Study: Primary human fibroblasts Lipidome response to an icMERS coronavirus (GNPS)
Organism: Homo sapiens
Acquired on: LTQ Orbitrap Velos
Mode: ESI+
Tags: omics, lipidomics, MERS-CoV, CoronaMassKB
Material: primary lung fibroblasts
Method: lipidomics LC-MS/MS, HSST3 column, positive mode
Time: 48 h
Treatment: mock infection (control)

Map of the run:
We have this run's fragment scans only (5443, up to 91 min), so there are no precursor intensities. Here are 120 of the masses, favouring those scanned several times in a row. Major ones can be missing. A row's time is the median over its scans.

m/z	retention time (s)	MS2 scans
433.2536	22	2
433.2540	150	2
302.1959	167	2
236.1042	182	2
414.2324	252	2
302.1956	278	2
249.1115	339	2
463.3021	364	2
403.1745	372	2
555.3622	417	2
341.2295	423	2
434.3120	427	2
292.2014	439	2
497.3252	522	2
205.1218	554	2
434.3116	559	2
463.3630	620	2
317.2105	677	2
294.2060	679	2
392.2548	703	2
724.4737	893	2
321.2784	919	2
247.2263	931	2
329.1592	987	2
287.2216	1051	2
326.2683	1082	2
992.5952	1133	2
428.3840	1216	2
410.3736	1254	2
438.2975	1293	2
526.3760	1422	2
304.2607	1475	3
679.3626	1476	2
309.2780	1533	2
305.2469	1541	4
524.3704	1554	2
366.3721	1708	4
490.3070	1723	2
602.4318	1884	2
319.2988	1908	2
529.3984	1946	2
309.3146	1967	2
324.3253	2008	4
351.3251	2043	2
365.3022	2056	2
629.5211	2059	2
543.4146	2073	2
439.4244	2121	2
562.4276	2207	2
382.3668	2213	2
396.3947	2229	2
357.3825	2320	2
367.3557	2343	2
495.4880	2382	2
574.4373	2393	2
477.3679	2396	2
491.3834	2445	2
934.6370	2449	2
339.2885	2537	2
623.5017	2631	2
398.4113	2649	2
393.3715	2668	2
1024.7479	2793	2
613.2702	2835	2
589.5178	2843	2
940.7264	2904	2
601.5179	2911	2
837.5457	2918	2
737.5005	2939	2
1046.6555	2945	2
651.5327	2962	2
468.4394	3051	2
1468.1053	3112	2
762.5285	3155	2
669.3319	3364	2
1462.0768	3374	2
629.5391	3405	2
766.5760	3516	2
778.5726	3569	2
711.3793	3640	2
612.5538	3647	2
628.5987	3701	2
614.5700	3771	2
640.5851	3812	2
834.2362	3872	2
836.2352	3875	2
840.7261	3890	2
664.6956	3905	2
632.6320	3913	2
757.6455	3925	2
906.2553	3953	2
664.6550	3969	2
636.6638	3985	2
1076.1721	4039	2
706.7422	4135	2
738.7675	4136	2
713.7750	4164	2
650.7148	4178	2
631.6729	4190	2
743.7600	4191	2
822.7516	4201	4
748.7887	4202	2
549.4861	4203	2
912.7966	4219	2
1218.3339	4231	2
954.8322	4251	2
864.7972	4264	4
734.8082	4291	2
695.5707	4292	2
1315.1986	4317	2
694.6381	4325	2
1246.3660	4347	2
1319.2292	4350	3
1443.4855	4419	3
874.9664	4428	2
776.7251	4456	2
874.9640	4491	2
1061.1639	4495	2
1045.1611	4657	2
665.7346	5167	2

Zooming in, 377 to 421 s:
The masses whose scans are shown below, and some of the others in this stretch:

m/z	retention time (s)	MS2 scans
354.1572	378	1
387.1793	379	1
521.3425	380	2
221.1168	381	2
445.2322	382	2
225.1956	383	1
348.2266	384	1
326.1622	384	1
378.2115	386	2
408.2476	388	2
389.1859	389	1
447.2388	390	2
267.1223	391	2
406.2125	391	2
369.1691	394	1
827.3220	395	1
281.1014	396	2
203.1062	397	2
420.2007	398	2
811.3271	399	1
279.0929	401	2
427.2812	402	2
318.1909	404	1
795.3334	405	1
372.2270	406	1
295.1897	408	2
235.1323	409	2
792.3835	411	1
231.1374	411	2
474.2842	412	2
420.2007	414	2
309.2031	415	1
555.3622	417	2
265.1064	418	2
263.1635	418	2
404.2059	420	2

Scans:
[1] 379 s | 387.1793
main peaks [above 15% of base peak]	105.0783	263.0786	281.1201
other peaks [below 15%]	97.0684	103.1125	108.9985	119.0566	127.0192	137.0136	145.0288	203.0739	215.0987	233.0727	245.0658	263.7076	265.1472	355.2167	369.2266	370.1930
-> Best ion formula, uncertain: C22H27O6+. A better scan would help confirm this. Much of the strong signal is not assigned to this ion.

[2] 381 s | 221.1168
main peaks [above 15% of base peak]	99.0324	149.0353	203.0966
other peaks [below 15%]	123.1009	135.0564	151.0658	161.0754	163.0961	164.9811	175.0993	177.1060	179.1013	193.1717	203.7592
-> The ion is C13H17O3+. A better scan would help confirm this. Much of the strong signal is not assigned to this ion.

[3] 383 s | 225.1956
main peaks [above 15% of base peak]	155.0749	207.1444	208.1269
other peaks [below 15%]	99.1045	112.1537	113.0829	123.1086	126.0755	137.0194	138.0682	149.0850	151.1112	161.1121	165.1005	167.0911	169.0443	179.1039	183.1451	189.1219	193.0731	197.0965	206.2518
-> The ion is C13H25N2O+. A better scan would help confirm this. Much of the strong signal is not assigned to this ion.

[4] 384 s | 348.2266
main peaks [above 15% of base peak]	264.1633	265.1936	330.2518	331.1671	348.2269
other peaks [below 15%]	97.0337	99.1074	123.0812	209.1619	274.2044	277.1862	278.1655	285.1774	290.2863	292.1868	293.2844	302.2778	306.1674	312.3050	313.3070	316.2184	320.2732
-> Best ion formula, uncertain: C19H30N3O3+. A better scan would help confirm this. Much of the strong signal is not assigned to this ion.

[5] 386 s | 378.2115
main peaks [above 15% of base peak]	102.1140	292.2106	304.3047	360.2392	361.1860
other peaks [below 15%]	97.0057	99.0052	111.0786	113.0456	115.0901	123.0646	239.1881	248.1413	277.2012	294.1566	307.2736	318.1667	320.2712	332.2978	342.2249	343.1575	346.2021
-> Losses from the precursor: NH3 to 361.1860, C3H2O3 to 292.2106. Formula: undetermined. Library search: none.

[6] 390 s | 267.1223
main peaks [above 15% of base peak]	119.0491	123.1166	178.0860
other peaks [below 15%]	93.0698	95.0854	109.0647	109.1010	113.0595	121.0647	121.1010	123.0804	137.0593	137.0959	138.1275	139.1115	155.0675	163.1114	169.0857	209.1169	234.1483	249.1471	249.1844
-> Best ion formula, uncertain: C14H19O5+. (p = 0.77).
Annotated peaks: 109.0647 C7H9O+ | 113.0595 C6H9O2+ | 119.0491 C8H7O+ | 121.0647 C8H9O+ | 121.1010 C9H13+ | 123.0804 C8H11O+ | 123.1166 C9H15+ | 137.0593 C8H9O2+ | 137.0959 C9H13O+ | 139.1115 C9H15O+ | 169.0857 C9H13O3+ loss of C5H6O2

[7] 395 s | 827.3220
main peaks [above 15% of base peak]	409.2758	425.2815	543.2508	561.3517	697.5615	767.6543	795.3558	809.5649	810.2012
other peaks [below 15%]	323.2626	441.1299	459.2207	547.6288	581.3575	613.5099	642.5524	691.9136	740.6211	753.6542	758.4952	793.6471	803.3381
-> Best ion formula, uncertain: C44H52NaO14+.

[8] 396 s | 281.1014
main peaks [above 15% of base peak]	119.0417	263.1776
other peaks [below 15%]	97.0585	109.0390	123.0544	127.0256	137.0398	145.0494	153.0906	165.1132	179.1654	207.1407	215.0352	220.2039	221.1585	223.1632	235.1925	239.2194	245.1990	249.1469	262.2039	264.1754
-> Best ion formula, uncertain: C14H17O6+. A better scan would help confirm this. Much of the strong signal is not assigned to this ion.

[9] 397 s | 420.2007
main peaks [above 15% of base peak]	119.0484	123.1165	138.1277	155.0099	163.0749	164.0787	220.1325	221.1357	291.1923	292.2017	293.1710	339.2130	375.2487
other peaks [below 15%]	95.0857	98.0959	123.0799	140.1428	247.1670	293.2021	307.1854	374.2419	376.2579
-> Best ion formula, uncertain: C22H30NO7+. (p = 0.61).
Annotated peaks: 95.0857 C7H11+ | 98.0959 C6H12N+ | 119.0484 C8H7O+ | 123.0799 C8H11O+ | 123.1165 C9H15+ | 138.1277 C9H16N+ | 140.1428 C9H18N+ | 163.0749 C10H11O2+ | 220.1325 C13H18NO2+ | 292.2017 C18H28O3+•

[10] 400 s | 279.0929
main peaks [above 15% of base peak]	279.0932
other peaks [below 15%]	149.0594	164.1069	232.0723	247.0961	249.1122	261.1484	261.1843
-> Best ion formula, uncertain: C18H16OP+. A better scan would help confirm this.

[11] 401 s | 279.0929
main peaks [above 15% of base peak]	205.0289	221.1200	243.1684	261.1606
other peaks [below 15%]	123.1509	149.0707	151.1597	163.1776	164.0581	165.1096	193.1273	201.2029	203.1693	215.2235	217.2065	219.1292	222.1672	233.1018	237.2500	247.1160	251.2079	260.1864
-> Best ion formula, uncertain: C18H16OP+. A better scan would help confirm this. Much of the strong signal is not assigned to this ion.

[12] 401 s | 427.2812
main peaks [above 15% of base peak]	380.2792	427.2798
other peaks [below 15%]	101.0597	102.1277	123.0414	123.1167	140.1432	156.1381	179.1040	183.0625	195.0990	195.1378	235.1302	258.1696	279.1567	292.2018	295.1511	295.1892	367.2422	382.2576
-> By mass alone: 140.1432 C9H18N+, 123.1167 C9H15+, 102.1277 C6H16N+. Formula: undetermined. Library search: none.

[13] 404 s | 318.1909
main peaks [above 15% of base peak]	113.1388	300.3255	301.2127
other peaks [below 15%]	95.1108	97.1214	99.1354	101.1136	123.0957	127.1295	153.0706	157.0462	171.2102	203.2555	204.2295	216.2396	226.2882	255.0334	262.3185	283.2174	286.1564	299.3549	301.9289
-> Formula: undetermined. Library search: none.

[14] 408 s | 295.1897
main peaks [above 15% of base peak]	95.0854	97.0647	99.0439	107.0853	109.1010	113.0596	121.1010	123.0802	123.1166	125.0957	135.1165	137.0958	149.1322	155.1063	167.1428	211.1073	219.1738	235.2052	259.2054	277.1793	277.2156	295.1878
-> The ion is C17H27O4+. (p = 0.98).
Annotated peaks: 95.0854 C7H11+ | 97.0647 C6H9O+ | 99.0439 C5H7O2+ | 107.0853 C8H11+ | 109.1010 C8H13+ | 113.0596 C6H9O2+ | 121.1010 C9H13+ | 123.0802 C8H11O+ | 123.1166 C9H15+ | 125.0957 C8H13O+ | 135.1165 C10H15+ | 137.0958 C9H13O+ | 149.1322 C11H17+ | 155.1063 C9H15O2+ | 167.1428 C11H19O+ | 219.1738 C15H23O+ loss of C2H4O3 | 277.1793 C17H25O3+ loss of H2O | 295.1878 precursor

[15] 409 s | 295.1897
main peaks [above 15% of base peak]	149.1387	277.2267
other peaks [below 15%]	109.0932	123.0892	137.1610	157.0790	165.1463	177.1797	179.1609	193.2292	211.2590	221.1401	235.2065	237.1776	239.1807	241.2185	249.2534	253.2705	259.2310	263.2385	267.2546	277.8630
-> The ion is C17H27O4+. A better scan would help confirm this. Much of the strong signal is not assigned to this ion.

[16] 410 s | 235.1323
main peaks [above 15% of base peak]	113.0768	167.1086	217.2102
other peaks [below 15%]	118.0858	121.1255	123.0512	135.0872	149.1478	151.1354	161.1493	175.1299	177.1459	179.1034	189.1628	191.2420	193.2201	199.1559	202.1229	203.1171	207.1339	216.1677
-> The ion is C14H19O3+. A better scan would help confirm this. Much of the strong signal is not assigned to this ion.

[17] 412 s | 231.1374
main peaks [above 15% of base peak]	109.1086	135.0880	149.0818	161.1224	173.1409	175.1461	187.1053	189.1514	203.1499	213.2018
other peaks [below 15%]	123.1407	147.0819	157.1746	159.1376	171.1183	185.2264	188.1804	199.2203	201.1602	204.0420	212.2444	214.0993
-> Best ion formula, uncertain: C15H19O2+. Much of the strong signal is not assigned to this ion.

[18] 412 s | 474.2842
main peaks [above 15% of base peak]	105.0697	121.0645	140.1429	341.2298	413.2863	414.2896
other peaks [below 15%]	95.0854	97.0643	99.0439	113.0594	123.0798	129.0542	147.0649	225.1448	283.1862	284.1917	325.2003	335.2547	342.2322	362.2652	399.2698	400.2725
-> By mass alone: 140.1429 C9H18N+, 105.0697 C8H9+, 95.0854 C7H11+. Formula: undetermined. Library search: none.

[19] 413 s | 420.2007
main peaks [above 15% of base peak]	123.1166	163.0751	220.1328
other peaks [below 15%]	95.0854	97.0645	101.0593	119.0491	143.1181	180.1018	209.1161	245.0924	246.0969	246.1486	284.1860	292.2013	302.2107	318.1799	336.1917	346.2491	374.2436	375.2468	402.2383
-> By mass alone: 123.1166 C9H15+. Candidate ion formulas, none certain: C22H30NO7+, score 0.44. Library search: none.

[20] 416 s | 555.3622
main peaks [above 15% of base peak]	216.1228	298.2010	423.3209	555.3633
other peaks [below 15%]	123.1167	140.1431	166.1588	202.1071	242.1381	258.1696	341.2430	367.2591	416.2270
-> Likely formula C29H50N2O8 ([M+H]+, ion C29H51N2O8+). A better scan would help confirm this. (p = 0.83).
Annotated peaks: 123.1167 C9H15+ | 140.1431 C9H18N+ | 166.1588 C11H20N+ | 216.1228 C10H18NO4+ | 298.2010 C16H28NO4+ | 341.2430 C18H33N2O4+ | 416.2270 C20H34NO8+ | 423.3209 C24H43N2O4+ | 555.3633 precursor

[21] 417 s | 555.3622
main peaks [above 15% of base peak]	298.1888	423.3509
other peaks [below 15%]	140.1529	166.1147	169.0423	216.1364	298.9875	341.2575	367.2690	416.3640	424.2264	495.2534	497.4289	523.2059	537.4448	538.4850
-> Best ion formula, uncertain: C29H51N2O8+. A better scan would help confirm this.

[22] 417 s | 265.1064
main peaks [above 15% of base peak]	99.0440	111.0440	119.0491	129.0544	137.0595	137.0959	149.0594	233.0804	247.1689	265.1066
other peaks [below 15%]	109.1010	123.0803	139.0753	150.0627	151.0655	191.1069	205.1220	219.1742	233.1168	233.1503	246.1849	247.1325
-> Best ion formula, uncertain: C14H17O5+. (p = 0.65).
Annotated peaks: 99.0440 C5H7O2+ | 109.1010 C8H13+ | 111.0440 C6H7O2+ | 119.0491 C8H7O+ | 123.0803 C8H11O+ | 129.0544 C6H9O3+ | 137.0595 C8H9O2+ | 137.0959 C9H13O+ | 139.0753 C8H11O2+ | 149.0594 C9H9O2+ | 191.1069 C12H15O2+ loss of C2H2O3 | 233.0804 C13H13O4+ loss of CH4O | 265.1066 precursor
Candidates for C14H16O5 [M+H]+, with the chance of each: Cc1ccc(C(=O)OC2COC3C(O)COC23)cc1 0.23 | Cc1ccccc1C(=O)OC1COC2C(O)COC12 (in silico) 0.03 | not listed 0.74

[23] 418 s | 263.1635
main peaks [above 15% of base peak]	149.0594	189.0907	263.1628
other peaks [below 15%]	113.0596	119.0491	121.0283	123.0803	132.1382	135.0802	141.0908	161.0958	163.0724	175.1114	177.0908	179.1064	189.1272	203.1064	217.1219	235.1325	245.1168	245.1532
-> Likely formula C16H22O3 ([M+H]+, ion C16H23O3+). (p = 0.87).
Annotated peaks: 113.0596 C6H9O2+ | 121.0283 C7H5O2+ | 149.0594 C9H9O2+ | 177.0908 C11H13O2+ loss of C5H10O | 189.0907 C12H13O2+ loss of C4H10O | 189.1272 C13H17O+ loss of C3H6O2 | 217.1219 C14H17O2+ loss of C2H6O | 235.1325 C14H19O3+ loss of C2H4 | 263.1628 precursor

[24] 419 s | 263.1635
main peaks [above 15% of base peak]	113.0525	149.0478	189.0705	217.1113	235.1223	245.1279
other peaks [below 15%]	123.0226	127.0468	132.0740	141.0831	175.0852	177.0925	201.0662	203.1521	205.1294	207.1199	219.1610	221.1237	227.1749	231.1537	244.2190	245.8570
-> The ion is C16H23O3+. A better scan would help confirm this. Much of the strong signal is not assigned to this ion.

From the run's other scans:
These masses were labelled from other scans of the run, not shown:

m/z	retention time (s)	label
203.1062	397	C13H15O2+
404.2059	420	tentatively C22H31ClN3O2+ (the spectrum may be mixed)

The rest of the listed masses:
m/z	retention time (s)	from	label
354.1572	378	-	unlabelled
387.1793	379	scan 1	tentatively C22H27O6+ (the spectrum may be mixed)
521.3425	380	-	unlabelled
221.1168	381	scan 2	probably C13H17O3+ (the spectrum may be mixed)
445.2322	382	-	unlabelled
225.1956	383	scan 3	probably C13H25N2O+ (the spectrum may be mixed)
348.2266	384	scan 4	tentatively C19H30N3O3+ (the spectrum may be mixed)
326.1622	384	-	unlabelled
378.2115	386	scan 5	unlabelled
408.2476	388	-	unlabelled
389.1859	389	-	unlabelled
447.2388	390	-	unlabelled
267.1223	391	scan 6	tentatively C14H19O5+
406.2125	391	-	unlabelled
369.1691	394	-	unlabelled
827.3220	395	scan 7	tentatively C44H52NaO14+
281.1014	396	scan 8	tentatively C14H17O6+ (the spectrum may be mixed)
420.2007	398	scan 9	tentatively C22H30NO7+
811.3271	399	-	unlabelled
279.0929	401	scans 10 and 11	tentatively C18H16OP+
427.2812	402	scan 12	unlabelled
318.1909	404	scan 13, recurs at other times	unlabelled (perhaps background, or a peak's tail)
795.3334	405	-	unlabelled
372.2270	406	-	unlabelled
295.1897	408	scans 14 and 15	C17H27O4+
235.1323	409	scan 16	probably C14H19O3+ (the spectrum may be mixed)
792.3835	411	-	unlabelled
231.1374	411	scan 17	tentatively C15H19O2+ (the spectrum may be mixed)
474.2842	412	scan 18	unlabelled
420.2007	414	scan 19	unlabelled
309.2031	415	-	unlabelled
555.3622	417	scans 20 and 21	probably C29H50N2O8 [M+H]+
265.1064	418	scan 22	tentatively C14H17O5+
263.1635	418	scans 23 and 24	probably C16H22O3 [M+H]+